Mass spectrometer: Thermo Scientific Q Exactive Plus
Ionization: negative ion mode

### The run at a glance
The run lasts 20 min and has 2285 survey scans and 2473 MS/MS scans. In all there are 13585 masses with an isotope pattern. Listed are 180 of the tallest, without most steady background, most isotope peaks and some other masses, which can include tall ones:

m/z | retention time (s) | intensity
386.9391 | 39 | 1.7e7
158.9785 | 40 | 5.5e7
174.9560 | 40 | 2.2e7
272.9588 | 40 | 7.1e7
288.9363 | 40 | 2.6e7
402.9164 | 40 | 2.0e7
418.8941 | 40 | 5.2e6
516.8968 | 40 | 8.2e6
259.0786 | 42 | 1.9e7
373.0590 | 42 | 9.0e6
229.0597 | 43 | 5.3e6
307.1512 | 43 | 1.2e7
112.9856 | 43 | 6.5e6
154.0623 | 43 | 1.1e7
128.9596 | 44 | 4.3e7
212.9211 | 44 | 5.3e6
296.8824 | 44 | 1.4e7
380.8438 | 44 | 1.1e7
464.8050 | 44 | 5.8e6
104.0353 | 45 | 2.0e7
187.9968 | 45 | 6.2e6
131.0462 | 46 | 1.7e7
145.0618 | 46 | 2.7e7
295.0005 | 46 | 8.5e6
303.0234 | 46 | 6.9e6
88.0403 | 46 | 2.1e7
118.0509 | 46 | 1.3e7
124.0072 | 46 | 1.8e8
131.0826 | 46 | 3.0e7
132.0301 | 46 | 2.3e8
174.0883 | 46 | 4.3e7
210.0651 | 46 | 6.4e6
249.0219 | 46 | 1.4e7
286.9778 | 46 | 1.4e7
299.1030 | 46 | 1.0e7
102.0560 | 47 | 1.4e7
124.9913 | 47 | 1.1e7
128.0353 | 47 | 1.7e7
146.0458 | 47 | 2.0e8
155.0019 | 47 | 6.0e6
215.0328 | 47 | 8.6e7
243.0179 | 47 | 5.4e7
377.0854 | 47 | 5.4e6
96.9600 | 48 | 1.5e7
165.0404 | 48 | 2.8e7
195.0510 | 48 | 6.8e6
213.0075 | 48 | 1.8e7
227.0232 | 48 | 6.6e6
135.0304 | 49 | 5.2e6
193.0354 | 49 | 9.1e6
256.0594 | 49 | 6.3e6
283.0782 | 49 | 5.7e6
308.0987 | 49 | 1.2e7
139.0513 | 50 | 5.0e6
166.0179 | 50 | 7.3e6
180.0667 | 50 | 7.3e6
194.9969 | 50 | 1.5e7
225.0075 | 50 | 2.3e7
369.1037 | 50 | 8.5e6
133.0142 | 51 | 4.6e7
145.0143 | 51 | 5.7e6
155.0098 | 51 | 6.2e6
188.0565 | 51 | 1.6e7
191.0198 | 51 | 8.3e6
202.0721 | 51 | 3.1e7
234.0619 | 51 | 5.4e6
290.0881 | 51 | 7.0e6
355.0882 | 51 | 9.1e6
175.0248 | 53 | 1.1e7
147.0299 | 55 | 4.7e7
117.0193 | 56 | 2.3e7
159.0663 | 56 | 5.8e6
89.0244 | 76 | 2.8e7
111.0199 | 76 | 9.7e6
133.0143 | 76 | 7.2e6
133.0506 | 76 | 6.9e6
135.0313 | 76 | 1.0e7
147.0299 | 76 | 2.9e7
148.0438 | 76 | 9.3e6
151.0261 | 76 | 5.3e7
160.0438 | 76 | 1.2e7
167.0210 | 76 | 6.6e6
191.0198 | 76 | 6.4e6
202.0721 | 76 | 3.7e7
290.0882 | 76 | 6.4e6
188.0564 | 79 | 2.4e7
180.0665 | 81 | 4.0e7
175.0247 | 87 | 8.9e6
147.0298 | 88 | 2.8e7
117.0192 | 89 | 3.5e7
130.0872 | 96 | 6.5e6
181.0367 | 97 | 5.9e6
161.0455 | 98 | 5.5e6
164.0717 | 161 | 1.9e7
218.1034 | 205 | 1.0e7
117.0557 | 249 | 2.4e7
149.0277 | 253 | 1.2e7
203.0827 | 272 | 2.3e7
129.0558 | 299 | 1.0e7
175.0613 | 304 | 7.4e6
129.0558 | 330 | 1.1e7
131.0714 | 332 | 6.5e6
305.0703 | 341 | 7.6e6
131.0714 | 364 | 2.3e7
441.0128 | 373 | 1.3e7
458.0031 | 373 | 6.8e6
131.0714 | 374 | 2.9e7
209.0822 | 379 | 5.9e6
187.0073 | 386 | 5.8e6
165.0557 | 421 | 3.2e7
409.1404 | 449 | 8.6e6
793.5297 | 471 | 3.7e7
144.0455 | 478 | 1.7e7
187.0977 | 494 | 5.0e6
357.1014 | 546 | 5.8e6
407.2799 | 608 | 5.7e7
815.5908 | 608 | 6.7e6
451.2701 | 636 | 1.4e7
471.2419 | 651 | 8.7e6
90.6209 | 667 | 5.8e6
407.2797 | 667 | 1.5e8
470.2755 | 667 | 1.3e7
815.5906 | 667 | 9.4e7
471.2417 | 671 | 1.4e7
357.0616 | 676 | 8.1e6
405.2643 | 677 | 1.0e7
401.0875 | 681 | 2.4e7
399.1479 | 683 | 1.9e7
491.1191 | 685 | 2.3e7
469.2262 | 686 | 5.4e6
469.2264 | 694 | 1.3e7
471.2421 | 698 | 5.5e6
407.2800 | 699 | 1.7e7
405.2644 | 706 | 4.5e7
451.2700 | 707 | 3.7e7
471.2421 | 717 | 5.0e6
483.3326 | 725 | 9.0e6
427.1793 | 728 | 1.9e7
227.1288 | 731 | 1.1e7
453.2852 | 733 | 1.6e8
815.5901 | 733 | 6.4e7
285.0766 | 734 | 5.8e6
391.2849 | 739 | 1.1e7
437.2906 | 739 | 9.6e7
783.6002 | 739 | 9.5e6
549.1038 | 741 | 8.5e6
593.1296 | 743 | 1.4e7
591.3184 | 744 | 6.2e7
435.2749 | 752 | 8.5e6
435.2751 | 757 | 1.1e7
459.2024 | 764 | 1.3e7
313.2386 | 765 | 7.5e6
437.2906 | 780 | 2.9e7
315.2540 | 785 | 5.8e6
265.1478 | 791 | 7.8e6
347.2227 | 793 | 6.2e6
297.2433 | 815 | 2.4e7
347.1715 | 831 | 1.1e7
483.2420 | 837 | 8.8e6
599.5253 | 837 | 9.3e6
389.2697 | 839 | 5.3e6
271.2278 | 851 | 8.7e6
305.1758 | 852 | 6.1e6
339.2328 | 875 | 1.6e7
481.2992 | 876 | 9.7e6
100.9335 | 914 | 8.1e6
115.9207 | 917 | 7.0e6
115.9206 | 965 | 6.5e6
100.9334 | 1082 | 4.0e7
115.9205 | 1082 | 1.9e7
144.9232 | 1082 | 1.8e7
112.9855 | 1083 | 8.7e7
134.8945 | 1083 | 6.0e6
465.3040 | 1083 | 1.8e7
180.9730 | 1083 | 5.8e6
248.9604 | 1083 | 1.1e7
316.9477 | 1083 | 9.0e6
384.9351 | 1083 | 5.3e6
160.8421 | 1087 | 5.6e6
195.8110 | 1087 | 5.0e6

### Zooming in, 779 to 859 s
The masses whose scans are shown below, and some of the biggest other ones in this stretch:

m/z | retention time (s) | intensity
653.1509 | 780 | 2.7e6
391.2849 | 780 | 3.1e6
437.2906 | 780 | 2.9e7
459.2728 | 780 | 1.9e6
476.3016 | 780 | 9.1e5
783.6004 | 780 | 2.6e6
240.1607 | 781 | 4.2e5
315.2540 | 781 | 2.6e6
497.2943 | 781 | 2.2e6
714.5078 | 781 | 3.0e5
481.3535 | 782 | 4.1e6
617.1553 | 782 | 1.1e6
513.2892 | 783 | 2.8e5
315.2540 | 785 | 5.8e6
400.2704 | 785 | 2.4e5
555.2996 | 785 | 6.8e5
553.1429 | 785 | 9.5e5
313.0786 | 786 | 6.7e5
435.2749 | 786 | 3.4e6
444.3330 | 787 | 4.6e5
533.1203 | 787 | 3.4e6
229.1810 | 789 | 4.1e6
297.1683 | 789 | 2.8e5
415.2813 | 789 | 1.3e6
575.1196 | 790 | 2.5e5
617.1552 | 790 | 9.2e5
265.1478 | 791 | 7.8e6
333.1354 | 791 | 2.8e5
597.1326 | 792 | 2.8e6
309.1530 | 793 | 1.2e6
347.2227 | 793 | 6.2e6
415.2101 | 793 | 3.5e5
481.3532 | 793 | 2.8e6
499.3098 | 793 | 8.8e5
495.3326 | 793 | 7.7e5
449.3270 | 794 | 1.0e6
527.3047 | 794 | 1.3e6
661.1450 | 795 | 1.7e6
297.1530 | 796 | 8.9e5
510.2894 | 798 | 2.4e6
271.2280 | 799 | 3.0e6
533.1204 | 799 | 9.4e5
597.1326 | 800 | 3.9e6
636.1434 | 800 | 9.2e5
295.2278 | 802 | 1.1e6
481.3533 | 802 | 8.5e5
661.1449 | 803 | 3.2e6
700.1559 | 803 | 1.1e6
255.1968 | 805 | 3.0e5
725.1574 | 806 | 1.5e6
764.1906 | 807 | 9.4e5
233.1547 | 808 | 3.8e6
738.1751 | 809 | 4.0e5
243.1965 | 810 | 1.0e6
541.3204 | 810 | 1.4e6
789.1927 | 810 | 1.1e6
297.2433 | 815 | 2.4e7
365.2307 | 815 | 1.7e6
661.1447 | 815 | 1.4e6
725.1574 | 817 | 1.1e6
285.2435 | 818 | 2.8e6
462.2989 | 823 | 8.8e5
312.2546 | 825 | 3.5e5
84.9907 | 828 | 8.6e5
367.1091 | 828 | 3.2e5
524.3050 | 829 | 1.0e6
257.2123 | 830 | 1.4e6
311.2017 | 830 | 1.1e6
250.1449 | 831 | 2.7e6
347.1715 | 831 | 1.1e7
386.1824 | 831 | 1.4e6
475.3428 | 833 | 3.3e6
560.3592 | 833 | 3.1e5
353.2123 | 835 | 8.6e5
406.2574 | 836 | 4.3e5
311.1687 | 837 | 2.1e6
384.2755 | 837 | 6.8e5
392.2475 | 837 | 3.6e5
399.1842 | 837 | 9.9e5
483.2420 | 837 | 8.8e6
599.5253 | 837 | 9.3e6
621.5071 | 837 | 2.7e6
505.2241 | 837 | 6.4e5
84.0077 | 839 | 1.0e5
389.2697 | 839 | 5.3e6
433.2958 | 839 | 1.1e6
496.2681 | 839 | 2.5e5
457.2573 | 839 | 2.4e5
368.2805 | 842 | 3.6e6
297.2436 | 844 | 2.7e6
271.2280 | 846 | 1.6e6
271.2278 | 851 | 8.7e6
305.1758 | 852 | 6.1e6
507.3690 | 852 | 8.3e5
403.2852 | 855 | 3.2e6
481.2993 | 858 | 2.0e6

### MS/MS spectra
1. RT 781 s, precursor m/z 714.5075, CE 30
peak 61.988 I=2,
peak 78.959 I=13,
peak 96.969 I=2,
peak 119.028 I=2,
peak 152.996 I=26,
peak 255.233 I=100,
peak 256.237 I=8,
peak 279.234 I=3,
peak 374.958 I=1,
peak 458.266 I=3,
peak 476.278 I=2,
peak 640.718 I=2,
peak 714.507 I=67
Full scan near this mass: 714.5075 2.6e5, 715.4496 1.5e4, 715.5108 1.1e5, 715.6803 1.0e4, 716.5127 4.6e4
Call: Fragment formulas: 255.233 C16H31O2-, 152.996 C3H6O5P-, 78.959 O3P-. C39H73NO8P-; most likely C39H74NO8P as [M-H]-. No structure assigned. Class: Glycerophospholipids.
Possible structures for C39H74NO8P [M-H]- (probability): LNAPE 16:0/N-18:2, CCCCCC=CCC=CCCCCCCCC(=O)NCCOP(=O)(O)OCC(O)COC(=O)CCCCCCCCCCCCCCC, p=0.17 | CCCC=CCC=CCCCCCCCC(=O)NCCOP(=O)(O)OCC(O)COC(=O)CCCCCCCCCCCCCCCCC, p=0.04 | CCCCC=CCC=CCCCCCCCC(=O)NCCOP(=O)(O)OCC(O)COC(=O)CCCCCCCCCCCCCCCC, p=0.04 | CCCCCCC=CCC=CCCCCCCCC(=O)NCCOP(=O)(O)OCC(O)COC(=O)CCCCCCCCCCCCCC, p=0.04 | not listed, p=0.71

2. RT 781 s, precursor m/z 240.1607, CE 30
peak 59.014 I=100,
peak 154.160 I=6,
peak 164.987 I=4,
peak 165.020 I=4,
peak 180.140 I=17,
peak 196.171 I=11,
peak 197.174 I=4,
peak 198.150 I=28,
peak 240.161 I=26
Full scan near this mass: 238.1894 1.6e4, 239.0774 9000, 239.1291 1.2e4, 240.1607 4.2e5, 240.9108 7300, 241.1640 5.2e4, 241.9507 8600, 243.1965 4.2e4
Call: Peaks explained: 198.150 C11H20NO2-, 59.014 C2H3O2-. The ion is C13H22NO3-.

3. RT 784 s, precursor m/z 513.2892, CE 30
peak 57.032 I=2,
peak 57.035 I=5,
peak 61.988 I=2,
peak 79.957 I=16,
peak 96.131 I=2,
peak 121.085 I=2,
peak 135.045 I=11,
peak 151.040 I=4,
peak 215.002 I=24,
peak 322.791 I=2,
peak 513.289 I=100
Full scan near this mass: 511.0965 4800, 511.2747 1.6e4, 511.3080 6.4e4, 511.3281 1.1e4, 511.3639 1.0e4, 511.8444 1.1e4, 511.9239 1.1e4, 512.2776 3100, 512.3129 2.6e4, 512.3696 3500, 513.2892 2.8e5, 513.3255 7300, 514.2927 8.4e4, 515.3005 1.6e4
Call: Candidate ion formulas, none certain: C27H45O7S- 0.28. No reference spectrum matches.

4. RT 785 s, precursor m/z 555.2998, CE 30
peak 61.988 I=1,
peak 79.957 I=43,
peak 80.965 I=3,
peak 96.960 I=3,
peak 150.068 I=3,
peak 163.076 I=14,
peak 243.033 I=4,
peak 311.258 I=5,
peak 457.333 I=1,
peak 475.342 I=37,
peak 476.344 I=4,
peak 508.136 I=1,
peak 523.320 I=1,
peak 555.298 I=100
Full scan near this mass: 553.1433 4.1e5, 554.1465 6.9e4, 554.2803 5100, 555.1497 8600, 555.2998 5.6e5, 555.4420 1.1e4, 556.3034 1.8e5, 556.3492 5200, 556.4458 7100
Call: Fragments: 475.342 C29H47O5-, 311.258 C19H35O3-, 163.076 C10H11O2-. C29H47O8S-; most likely C29H48O8S as [M-H]-. No structure assigned. Class: Prenol lipids.

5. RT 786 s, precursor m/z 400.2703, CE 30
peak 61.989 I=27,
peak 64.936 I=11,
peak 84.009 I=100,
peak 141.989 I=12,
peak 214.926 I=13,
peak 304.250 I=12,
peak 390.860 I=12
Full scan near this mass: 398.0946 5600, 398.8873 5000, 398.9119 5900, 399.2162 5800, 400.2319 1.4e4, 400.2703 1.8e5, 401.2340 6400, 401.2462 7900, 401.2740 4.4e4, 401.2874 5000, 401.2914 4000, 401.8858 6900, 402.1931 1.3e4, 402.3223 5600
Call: Assigned ions: 304.250 C16H34NO4-, 84.009 C3H2NO2-. Ion formula probably C21H38NO6-.

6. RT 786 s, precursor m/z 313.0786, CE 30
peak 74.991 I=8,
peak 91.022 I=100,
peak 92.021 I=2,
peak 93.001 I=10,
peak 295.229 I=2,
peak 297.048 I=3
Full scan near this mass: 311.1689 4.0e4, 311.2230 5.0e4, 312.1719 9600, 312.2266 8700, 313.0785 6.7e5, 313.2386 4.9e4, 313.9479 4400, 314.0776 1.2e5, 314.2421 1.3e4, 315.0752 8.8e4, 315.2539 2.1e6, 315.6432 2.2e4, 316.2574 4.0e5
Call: Candidate ion formulas, none certain: C11H21O6S2- 0.82; C14H18ClN2O2S- 0.18. The first would be C11H22O6S2 as [M-H]-. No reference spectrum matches.

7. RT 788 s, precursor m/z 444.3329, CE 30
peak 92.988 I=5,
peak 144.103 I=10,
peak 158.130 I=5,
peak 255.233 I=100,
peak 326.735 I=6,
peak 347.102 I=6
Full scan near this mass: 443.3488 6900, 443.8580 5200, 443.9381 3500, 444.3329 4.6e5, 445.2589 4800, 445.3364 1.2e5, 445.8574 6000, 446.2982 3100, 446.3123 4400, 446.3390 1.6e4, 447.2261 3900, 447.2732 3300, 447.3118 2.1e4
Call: Fragments: 255.233 C16H31O2-, 144.103 C7H14NO2-. The ion is C24H46NO6-.

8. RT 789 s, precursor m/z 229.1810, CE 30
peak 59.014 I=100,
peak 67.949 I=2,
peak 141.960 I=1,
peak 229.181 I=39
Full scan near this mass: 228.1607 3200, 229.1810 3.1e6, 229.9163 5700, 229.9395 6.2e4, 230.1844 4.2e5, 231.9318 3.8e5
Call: C13H25O3-; most likely C13H26O3 as [M-H]-. No structure assigned.
Possible structures for C13H26O3 [M-H]- (probability): 3-Hydroxytridecanoic acid, CCCCCCCCCCC(O)CC(=O)O, p=0.13 | not listed, p=0.87

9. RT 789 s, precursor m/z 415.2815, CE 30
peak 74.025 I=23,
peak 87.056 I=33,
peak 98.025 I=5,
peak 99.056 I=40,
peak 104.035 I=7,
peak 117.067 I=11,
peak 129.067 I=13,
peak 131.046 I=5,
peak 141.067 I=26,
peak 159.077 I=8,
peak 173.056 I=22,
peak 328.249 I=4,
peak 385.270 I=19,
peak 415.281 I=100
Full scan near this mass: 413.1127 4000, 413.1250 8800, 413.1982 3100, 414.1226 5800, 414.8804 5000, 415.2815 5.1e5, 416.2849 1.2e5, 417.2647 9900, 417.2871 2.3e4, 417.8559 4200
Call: Fragments: 141.067 C6H9N2O2-, 99.056 C4H7N2O-, 87.056 C3H7N2O-. C21H39N2O6-; most likely C21H40N2O6 as [M-H]-. No structure assigned. Class: Carboxylic acids and derivatives.
Possible structures for C21H40N2O6 [M-H]- (probability): CCCCCCCCCCCCCC(O)CC(=O)NCC(=O)NC(CO)C(=O)O (in silico), p=0.15 | CC(C)CCCCCCCCCCC(O)CC(=O)NCC(=O)NC(CO)C(=O)O (in silico), p=0.03 | not listed, p=0.82

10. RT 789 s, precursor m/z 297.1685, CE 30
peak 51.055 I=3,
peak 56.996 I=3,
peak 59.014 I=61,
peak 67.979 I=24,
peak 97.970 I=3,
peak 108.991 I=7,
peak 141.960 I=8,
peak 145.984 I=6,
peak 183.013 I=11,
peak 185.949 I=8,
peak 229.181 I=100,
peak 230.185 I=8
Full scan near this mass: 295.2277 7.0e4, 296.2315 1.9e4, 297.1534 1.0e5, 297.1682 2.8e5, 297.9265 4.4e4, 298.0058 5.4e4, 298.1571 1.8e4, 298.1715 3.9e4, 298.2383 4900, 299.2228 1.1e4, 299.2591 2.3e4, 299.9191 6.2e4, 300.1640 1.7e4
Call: Comes out with scan 8, and the two masses fit one molecule, C13H26O3, as [M-H]- there and [M-H+HCOONa]- here. That would make the ion C14H26NaO5-.

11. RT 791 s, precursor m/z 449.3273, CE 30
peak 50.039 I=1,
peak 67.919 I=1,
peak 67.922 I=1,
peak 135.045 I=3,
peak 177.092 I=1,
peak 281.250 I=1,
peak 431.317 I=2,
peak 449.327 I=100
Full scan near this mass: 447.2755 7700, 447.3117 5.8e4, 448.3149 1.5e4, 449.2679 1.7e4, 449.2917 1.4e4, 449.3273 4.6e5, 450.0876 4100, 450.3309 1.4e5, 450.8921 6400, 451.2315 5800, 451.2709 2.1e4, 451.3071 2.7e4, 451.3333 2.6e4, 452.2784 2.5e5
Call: Peaks explained: 431.317 C27H43O4-, 135.045 C8H7O2-. C27H45O5-; most likely C27H46O5 as [M-H]-. No structure assigned.
Possible structures for C27H46O5 [M-H]- (probability): trihydroxycholestanoic acid, CC(CCCC(C)C1CCC2C3C(O)CC4CC(O)CCC4(C)C3CC(O)C12C)C(=O)O, p=0.12 | CC(CCCC(C)C1CCC2C3C(O)C(O)C4CC(O)CCC4(C)C3CCC12C)C(=O)O, p=0.09 | CC(CCCC(C)C1CCC2C3CC(O)C4(O)CC(O)CCC4(C)C3CCC12C)C(=O)O, p=0.04 | CC(CCCC(C)C1C(O)CC2C3C(O)CC4CC(O)CCC4(C)C3CCC21C)C(=O)O, p=0.04 | CC(CCCC(C)C1CCC2C3CCC4CC(O)(O)C(O)CC4(C)C3CCC12C)C(=O)O, p=0.03 | not listed, p=0.68

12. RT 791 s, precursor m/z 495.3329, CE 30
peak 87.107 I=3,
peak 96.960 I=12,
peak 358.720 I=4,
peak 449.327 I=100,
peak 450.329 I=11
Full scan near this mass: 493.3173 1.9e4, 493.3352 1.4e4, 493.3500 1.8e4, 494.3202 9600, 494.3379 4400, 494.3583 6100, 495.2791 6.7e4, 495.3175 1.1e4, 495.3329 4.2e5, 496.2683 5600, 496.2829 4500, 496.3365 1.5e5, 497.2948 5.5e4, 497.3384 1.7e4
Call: Comes out with scan 11, and the two masses fit one molecule, C27H46O5, as [M-H]- there and [M+HCOO]- here. That would make the ion C28H47O7-.

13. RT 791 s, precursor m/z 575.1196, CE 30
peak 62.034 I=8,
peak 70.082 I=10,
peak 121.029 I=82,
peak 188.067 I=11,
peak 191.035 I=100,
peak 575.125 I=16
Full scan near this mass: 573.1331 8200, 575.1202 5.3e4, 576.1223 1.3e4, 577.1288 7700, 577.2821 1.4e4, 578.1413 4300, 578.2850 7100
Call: Assigned product ions: 191.035 C10H7O4-, 121.029 C7H5O2-. The ion is C30H23O12-.

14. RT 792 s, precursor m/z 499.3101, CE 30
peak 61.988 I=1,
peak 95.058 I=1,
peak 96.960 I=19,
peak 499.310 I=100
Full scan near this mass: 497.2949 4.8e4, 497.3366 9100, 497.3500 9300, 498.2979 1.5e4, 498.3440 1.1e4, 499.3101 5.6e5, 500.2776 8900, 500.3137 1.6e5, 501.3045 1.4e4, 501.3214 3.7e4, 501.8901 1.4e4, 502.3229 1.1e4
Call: C27H47O6S-; most likely C27H48O6S as [M-H]-. No structure assigned. Class: Steroids and steroid derivatives.
Possible structures for C27H48O6S [M-H]- (probability): CC(C)CCCC(C)C1CCC2C3CC(O)C4(O)CC(OS(=O)(=O)O)CCC4(C)C3CCC12C, p=0.18 | CC(C)C(CCC(C)C1CCC2C3C(O)CC4CC(O)CCC4(C)C3CCC12C)OS(=O)(=O)O, p=0.11 | CC(CCC(O)(OS(=O)(=O)O)C(C)C)C1CCC2C3C(O)CC4CCCCC4(C)C3CCC12C, p=0.06 | not listed, p=0.65

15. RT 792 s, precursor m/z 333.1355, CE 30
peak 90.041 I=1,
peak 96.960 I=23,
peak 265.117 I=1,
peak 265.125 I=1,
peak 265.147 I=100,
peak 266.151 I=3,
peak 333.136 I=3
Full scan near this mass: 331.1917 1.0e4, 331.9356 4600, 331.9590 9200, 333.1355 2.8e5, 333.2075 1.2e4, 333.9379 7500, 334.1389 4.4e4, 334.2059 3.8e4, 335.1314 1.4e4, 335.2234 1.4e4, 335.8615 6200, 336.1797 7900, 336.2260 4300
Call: Tentatively Dodecyl sulfate, CCCCCCCCCCCCOS(=O)(=O)O or a related isomer (C12H26O4S, [M-H+HCOONa]-). This ion alone may not settle the call.

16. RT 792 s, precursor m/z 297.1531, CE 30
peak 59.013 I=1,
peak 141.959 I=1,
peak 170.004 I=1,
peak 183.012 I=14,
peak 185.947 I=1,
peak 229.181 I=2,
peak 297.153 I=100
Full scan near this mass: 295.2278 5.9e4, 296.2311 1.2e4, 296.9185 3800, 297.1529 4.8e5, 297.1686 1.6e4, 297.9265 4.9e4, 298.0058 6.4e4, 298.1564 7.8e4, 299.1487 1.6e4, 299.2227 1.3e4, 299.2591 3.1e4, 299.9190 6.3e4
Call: Peaks explained: 183.012 C8H7O3S-, 59.013 C2H3O2-. C16H25O3S-; most likely C16H26O3S as [M-H]-. No structure assigned. Class: Benzene and substituted derivatives.
Possible structures for C16H26O3S [M-H]- (probability): 4-decan-5-ylbenzenesulfonic acid, CCCCCC(CCCC)c1ccc(S(=O)(=O)O)cc1, p=0.10 | not listed, p=0.90

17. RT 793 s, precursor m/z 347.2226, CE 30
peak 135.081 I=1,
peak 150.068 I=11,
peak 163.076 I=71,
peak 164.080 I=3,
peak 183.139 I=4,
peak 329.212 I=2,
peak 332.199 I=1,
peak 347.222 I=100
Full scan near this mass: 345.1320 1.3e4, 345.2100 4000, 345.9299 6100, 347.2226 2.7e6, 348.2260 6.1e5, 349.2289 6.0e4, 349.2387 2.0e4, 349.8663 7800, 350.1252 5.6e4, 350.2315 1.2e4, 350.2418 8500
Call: Fragment formulas: 183.139 C11H19O2-, 163.076 C10H11O2-. Tentatively 7'-Carboxy-alpha-chromanol, Cc1c(C)c2c(c(C)c1O)CCC(C)(CCCC(C)CCC(=O)O)O2 (C21H32O4, [M-H]-). Class: Benzopyrans.
Possible structures for C21H32O4 [M-H]- (probability): 7'-Carboxy-alpha-chromanol, Cc1c(C)c2c(c(C)c1O)CCC(C)(CCCC(C)CCC(=O)O)O2, p=0.68 | not listed, p=0.32

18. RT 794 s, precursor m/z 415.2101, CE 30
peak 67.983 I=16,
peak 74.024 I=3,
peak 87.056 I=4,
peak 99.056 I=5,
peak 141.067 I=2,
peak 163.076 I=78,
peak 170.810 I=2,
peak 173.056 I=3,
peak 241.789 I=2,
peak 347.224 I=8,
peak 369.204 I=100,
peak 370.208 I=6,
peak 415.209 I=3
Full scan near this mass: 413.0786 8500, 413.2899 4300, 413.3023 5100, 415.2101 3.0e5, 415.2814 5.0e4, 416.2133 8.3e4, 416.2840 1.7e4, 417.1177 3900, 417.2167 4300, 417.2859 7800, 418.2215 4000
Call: Comes out with scan 17, and the two masses fit one molecule, C21H32O4, as [M-H]- there and [M-H+HCOONa]- here. That would make the ion C22H32NaO6-.

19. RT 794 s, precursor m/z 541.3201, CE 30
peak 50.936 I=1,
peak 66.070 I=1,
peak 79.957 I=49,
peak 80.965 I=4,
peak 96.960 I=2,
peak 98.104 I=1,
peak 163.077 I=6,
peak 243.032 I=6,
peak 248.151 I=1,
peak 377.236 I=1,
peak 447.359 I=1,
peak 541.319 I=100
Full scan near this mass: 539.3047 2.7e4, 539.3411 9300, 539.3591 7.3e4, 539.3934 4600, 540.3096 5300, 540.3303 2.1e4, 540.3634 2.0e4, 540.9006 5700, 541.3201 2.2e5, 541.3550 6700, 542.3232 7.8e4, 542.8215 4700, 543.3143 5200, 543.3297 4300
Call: Assigned product ions: 243.032 C10H11O5S-, 163.077 C10H11O2-, 80.965 HO3S-. C29H49O7S-; most likely C29H50O7S as [M-H]-. No structure assigned.

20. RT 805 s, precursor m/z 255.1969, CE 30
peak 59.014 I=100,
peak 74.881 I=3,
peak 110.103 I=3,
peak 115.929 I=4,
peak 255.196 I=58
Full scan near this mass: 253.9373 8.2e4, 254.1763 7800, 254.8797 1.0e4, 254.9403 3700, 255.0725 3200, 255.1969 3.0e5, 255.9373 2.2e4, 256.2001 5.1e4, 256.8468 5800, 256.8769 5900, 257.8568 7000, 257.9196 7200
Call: The ion is C15H27O3-.
Possible structures for C15H28O3 [M-H]- (probability): CC1CCC(CCCC(C)(O)CC(=O)O)C1(C)C, p=0.21 | not listed, p=0.79

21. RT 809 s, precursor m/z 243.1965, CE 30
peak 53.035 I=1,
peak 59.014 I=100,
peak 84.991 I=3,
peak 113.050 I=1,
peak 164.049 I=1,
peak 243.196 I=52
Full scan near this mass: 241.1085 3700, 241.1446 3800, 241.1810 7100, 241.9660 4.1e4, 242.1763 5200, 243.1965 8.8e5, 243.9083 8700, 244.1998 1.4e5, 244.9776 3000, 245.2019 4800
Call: C14H27O3-; most likely C14H28O3 as [M-H]-. No structure assigned.
Possible structures for C14H28O3 [M-H]- (probability): hydroxytetradecanoate, CCCCCCCCCCCC(O)CC(=O)O, p=0.41 | not listed, p=0.59

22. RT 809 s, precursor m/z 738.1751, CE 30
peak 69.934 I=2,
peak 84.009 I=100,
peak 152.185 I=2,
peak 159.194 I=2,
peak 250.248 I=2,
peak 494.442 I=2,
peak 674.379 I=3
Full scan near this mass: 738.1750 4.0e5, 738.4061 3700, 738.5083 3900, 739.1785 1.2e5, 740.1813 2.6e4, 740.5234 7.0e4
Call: Candidate ion formulas, none certain: C28H36NO22- 0.36; C39H33NO12P- 0.24; C46H28NO9- 0.15. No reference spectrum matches.

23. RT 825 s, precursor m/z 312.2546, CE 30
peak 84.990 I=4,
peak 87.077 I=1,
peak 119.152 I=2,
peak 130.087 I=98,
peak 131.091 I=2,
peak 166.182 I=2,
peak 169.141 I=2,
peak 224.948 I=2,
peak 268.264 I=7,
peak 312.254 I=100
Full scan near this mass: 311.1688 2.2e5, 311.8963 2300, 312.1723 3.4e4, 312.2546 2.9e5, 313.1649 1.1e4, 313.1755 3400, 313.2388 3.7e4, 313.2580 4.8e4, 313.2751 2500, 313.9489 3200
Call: Assigned ions: 268.264 C17H34NO-, 130.087 C6H12NO2-. [M-H]- of C18H35NO3; probably 2-(dodecanoylamino)-4-methylpentanoic acid, CCCCCCCCCCCC(=O)NC(CC(C)C)C(=O)O or a near isomer.
Possible structures for C18H35NO3 [M-H]- (probability): 2-(dodecanoylamino)-4-methylpentanoic acid, CCCCCCCCCCCC(=O)NC(CC(C)C)C(=O)O, p=0.49 | 6-(dodecanoylamino)hexanoic acid, CCCCCCCCCCCC(=O)NCCCCCC(=O)O, p=0.16 | 2-(dodecanoylamino)-3-methylpentanoic acid, CCCCCCCCCCCC(=O)NC(C(=O)O)C(C)CC, p=0.07 | 2-(dodecanoylamino)hexanoic acid, CCCCCCCCCCCC(=O)NC(CCCC)C(=O)O, p=0.04 | not listed, p=0.24

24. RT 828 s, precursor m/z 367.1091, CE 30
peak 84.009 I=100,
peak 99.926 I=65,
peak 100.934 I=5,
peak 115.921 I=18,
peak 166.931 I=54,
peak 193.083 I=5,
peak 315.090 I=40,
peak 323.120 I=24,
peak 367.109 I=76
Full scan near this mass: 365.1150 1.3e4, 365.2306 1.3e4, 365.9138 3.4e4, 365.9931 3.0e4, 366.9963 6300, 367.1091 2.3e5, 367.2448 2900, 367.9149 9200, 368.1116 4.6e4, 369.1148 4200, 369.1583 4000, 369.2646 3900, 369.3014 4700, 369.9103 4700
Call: Precursor loses CO2 to 323.120. No formula scored well. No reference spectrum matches.

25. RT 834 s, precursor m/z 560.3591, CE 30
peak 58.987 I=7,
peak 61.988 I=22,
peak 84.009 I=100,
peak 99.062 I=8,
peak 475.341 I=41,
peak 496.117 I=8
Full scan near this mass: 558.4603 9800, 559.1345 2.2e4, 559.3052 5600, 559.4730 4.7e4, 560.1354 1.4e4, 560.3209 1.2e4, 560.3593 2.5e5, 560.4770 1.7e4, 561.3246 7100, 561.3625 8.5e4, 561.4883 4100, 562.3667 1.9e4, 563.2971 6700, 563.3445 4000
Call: Candidate ion formulas, none certain: C32H50NO7- 0.87. If C32H50NO7-: peaks explained: 475.341 C29H47O5-, 84.009 C3H2NO2-. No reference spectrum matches.

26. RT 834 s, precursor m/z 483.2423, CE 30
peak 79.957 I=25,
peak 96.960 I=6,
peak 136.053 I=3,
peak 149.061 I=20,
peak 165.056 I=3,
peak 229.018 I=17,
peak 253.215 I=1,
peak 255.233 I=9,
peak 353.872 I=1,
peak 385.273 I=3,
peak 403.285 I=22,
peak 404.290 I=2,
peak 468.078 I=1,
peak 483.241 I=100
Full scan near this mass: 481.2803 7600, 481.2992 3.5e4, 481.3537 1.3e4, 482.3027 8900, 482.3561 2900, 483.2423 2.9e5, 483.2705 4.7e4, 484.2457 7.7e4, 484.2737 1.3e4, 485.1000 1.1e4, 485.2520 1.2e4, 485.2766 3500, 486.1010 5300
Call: Precursor loses SO3 to 403.285. Fragments: 403.285 C25H39O4-, 255.233 C16H31O2-, 229.018 C9H9O5S-, 149.061 C9H9O2-. C25H39O7S-; most likely C25H40O7S as [M-H]-. No structure assigned.
Possible structures for C25H40O7S [M-H]- (probability): Cc1c(OS(=O)(=O)O)cc2c(c1C)OC(C)(CCCC(C)CCCC(C)CCC(=O)O)CC2 (in silico), p=0.13 | not listed, p=0.87

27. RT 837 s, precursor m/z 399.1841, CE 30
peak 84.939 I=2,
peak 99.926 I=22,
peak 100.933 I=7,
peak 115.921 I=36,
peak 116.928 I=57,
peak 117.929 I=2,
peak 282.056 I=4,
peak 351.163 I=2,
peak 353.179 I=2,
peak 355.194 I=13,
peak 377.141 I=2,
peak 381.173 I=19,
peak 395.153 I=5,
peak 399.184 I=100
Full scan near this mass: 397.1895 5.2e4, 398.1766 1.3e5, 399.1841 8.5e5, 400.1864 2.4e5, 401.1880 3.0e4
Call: Precursor loses H2O to 381.173, CO2 to 355.194. No formula scored well. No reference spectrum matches.

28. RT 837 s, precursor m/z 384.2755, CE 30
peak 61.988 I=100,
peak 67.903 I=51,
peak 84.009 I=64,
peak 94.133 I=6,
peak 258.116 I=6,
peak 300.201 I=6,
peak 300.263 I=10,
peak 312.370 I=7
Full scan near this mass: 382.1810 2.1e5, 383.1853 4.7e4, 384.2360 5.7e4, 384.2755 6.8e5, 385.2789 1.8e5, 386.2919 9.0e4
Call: Ion formula probably C21H38NO5-. A better scan would help confirm this.

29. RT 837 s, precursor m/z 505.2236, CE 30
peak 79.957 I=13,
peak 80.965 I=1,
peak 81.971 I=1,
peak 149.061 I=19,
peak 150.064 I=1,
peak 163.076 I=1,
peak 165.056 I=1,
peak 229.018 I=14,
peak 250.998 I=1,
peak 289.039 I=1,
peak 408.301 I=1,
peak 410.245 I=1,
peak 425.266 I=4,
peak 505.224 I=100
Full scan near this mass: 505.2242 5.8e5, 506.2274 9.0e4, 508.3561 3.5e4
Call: Elutes with scan 26, and the two masses fit one molecule, C25H40O7S, as [M-H]- there and [M+Na-2H]- here. That would make the ion C25H38NaO7S-.

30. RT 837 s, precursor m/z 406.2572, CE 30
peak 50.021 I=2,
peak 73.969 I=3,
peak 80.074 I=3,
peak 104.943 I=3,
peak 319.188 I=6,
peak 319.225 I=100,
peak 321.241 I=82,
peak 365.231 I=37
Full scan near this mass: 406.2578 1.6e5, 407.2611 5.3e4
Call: Ion formula probably C21H37NNaO5-. This ion alone may not settle the call.

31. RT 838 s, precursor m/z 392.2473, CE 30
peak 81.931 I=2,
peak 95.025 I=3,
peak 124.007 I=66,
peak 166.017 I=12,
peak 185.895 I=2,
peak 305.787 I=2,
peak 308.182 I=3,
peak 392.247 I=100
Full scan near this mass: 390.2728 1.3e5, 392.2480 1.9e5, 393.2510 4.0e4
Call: C19H38NO5S-; most likely C19H39NO5S as [M-H]-. No structure assigned.
Possible structures for C19H39NO5S [M-H]- (probability): CCCCCCCCCCCCCCC(O)CC(=O)NCCS(=O)(=O)O (in silico), p=0.17 | not listed, p=0.83

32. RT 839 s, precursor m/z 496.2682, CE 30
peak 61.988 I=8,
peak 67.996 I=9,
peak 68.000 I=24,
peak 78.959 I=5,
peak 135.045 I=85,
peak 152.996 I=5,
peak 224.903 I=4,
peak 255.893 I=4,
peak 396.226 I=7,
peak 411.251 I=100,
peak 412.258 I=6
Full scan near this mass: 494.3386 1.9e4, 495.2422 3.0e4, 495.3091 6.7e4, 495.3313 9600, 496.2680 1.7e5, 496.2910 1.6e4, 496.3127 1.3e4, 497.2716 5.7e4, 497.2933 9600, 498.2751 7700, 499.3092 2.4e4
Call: Candidate ion formulas, none certain: C22H43NO9P- 0.85. The first would be C22H44NO9P as [M-H]-. If C22H43NO9P-: fragment formulas: 411.251 C19H40O7P-, 135.045 C8H7O2-. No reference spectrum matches.

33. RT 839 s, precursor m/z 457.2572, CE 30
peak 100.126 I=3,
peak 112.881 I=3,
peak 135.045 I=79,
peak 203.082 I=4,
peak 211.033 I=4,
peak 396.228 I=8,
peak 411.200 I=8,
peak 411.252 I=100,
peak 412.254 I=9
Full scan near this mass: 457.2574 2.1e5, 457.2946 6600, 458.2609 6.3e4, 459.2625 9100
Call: Precursor loses CH2O2 to 411.252. Ion formula probably C25H38NaO6-. This ion alone may not settle the call.

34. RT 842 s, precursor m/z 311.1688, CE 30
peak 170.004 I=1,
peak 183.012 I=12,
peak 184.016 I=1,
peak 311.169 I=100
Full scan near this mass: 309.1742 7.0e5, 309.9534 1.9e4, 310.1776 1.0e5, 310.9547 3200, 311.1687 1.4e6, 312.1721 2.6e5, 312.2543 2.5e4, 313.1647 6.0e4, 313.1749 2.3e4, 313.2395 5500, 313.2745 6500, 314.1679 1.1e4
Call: C17H27O3S-; most likely C17H28O3S as [M-H]-. No structure assigned. Class: Benzene and substituted derivatives.
Possible structures for C17H28O3S [M-H]- (probability): 4-undecan-3-ylbenzenesulfonic acid, CCCCCCCCC(CC)c1ccc(S(=O)(=O)O)cc1, p=0.37 | 4-undecylbenzenesulfonic acid, CCCCCCCCCCCc1ccc(S(=O)(=O)O)cc1, p=0.10 | C11-LAS, CCCCCCC(CCCC)c1ccc(S(=O)(=O)O)cc1, p=0.08 | 4-undecan-2-ylbenzenesulfonic acid, CCCCCCCCCC(C)c1ccc(S(=O)(=O)O)cc1, p=0.04 | not listed, p=0.41

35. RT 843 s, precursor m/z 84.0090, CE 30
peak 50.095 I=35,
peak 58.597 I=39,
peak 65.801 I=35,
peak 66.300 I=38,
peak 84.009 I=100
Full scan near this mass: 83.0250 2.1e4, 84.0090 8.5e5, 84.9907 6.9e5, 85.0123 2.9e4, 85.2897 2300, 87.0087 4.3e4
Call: Ion formula probably C3H2NO2-. Possibly formed in the source. Much of the strong signal is not assigned to this ion.

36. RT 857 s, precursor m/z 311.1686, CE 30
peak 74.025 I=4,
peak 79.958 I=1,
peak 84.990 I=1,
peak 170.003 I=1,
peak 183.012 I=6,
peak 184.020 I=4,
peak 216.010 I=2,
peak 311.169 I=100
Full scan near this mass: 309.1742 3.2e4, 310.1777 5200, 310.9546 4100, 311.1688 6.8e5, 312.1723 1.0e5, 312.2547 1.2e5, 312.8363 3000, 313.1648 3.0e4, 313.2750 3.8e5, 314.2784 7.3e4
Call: C17H27O3S-; most likely C17H28O3S as [M-H]-. No structure assigned.
Possible structures for C17H28O3S [M-H]- (probability): 4-undecylbenzenesulfonic acid, CCCCCCCCCCCc1ccc(S(=O)(=O)O)cc1, p=0.11 | 4-undecan-3-ylbenzenesulfonic acid, CCCCCCCCC(CC)c1ccc(S(=O)(=O)O)cc1, p=0.08 | 4-undecan-4-ylbenzenesulfonic acid, CCCCCCCC(CCC)c1ccc(S(=O)(=O)O)cc1 (in silico), p=0.03 | not listed, p=0.78

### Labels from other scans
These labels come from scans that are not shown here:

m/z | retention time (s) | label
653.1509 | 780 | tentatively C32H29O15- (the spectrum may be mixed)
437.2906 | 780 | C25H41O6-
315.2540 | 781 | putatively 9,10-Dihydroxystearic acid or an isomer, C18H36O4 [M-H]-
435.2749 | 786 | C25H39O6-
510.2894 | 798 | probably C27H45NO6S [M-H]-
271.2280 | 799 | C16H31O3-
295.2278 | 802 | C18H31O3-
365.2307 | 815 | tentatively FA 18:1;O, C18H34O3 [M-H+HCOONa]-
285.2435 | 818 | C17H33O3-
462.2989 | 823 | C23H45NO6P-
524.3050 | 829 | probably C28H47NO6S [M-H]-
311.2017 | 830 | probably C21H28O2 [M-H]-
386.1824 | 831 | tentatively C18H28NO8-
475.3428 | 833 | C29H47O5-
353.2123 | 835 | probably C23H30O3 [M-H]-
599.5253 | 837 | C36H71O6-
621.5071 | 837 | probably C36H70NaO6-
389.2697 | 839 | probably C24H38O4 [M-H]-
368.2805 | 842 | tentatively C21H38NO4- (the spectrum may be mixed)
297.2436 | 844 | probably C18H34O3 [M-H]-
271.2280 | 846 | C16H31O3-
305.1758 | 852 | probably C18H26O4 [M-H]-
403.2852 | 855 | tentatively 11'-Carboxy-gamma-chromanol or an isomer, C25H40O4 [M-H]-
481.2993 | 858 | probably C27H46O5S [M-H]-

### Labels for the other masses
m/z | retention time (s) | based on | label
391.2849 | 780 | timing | probably [M-H]- of the molecule that gives 437.2906 (C24H40O4)
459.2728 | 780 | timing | probably [M-H+HCOONa]- of the molecule that gives 437.2906 (C24H40O4)
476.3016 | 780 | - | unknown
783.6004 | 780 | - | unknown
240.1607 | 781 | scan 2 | C13H22NO3-
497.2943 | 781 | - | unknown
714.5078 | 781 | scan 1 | probably C39H74NO8P [M-H]-
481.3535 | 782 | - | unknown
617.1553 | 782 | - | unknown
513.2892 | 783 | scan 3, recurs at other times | unknown (perhaps background, or a peak's tail)
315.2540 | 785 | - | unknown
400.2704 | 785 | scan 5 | tentatively C21H38NO6-
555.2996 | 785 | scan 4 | probably C29H48O8S [M-H]-
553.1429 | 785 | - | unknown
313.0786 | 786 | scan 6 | unknown
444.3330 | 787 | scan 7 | C24H46NO6-
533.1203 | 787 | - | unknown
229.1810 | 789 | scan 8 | probably C13H26O3 [M-H]-
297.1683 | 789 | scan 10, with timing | probably [M-H+HCOONa]- of the molecule that gives 229.1810 (C13H26O3)
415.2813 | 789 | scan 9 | probably C21H40N2O6 [M-H]-
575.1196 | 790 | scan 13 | C30H23O12-
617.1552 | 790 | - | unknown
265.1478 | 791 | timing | probably [M-H]- of the molecule that gives 333.1354 (tentatively Dodecyl sulfate or an isomer), usually a lab contaminant
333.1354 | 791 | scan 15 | tentatively Dodecyl sulfate or an isomer, C12H26O4S [M-H+HCOONa]-, usually a lab contaminant
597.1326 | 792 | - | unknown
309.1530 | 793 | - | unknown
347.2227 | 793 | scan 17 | tentatively 7'-Carboxy-alpha-chromanol, C21H32O4 [M-H]-
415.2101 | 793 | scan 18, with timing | probably [M-H+HCOONa]- of the molecule that gives 347.2227 (tentatively 7'-Carboxy-alpha-chromanol)
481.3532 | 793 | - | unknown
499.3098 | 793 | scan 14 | probably C27H48O6S [M-H]-
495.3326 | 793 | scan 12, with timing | probably [M+HCOO]- of the molecule that gives 449.3270 (C27H46O5)
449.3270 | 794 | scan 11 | probably C27H46O5 [M-H]-
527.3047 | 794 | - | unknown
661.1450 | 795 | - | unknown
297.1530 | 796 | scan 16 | probably C16H26O3S [M-H]-
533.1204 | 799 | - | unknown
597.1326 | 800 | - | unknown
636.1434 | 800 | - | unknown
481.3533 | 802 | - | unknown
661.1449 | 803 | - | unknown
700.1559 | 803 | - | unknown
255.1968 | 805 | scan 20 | C15H27O3-
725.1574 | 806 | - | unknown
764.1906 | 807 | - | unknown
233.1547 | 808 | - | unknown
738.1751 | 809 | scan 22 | unknown
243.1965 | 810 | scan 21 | probably C14H28O3 [M-H]-
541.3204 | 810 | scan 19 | probably C29H50O7S [M-H]-
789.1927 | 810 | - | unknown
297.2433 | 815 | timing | probably [M-H]- of the molecule that gives 365.2307 (tentatively FA 18:1;O)
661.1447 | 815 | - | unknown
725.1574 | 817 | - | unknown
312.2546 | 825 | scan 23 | likely 2-(dodecanoylamino)-4-methylpentanoic acid or an isomer, C18H35NO3 [M-H]-
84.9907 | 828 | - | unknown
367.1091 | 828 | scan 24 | unknown
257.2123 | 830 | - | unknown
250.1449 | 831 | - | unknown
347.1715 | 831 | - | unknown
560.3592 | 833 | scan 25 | unknown
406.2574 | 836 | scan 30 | tentatively C21H37NNaO5-
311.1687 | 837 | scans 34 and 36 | probably C17H28O3S [M-H]-
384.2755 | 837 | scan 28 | tentatively C21H38NO5-
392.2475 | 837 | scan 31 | probably C19H39NO5S [M-H]-
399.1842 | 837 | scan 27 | unknown
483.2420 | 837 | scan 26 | probably C25H40O7S [M-H]-
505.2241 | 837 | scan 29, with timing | probably [M+Na-2H]- of the molecule that gives 483.2420 (C25H40O7S)
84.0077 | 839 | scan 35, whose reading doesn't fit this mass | unknown
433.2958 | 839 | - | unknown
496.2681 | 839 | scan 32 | unknown
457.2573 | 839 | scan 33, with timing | probably [M-H+HCOONa]- of the molecule that gives 389.2697 (C24H38O4)
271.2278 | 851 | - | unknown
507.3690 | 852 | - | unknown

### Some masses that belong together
- At 780 s, 3 masses probably come from one molecule, C24H40O4: 437.2906 [M+HCOO]-, 391.2849 [M-H]- and 459.2728 [M-H+HCOONa]-.
- At 789 s, 2 masses probably come from one molecule, C13H26O3: 229.1810 [M-H]- and 297.1683 [M-H+HCOONa]-.
- At 791 s, 2 masses probably come from one molecule, tentatively Dodecyl sulfate or an isomer (C12H26O4S), usually a lab contaminant: 333.1354 [M-H+HCOONa]- and 265.1478 [M-H]-.
- At 793 s, 2 masses probably come from one molecule, tentatively 7'-Carboxy-alpha-chromanol (C21H32O4): 347.2227 [M-H]- and 415.2101 [M-H+HCOONa]-.
- At 794 s, 2 masses probably come from one molecule, C27H46O5: 449.3270 [M-H]- and 495.3326 [M+HCOO]-.
- At 815 s, 2 masses probably come from one molecule, tentatively FA 18:1;O (C18H34O3): 365.2307 [M-H+HCOONa]- and 297.2433 [M-H]-.
- At 837 s, 2 masses probably come from one molecule, C25H40O7S: 483.2420 [M-H]- and 505.2241 [M+Na-2H]-.
- At 839 s, 2 masses probably come from one molecule, C24H38O4: 389.2697 [M-H]- and 457.2573 [M-H+HCOONa]-.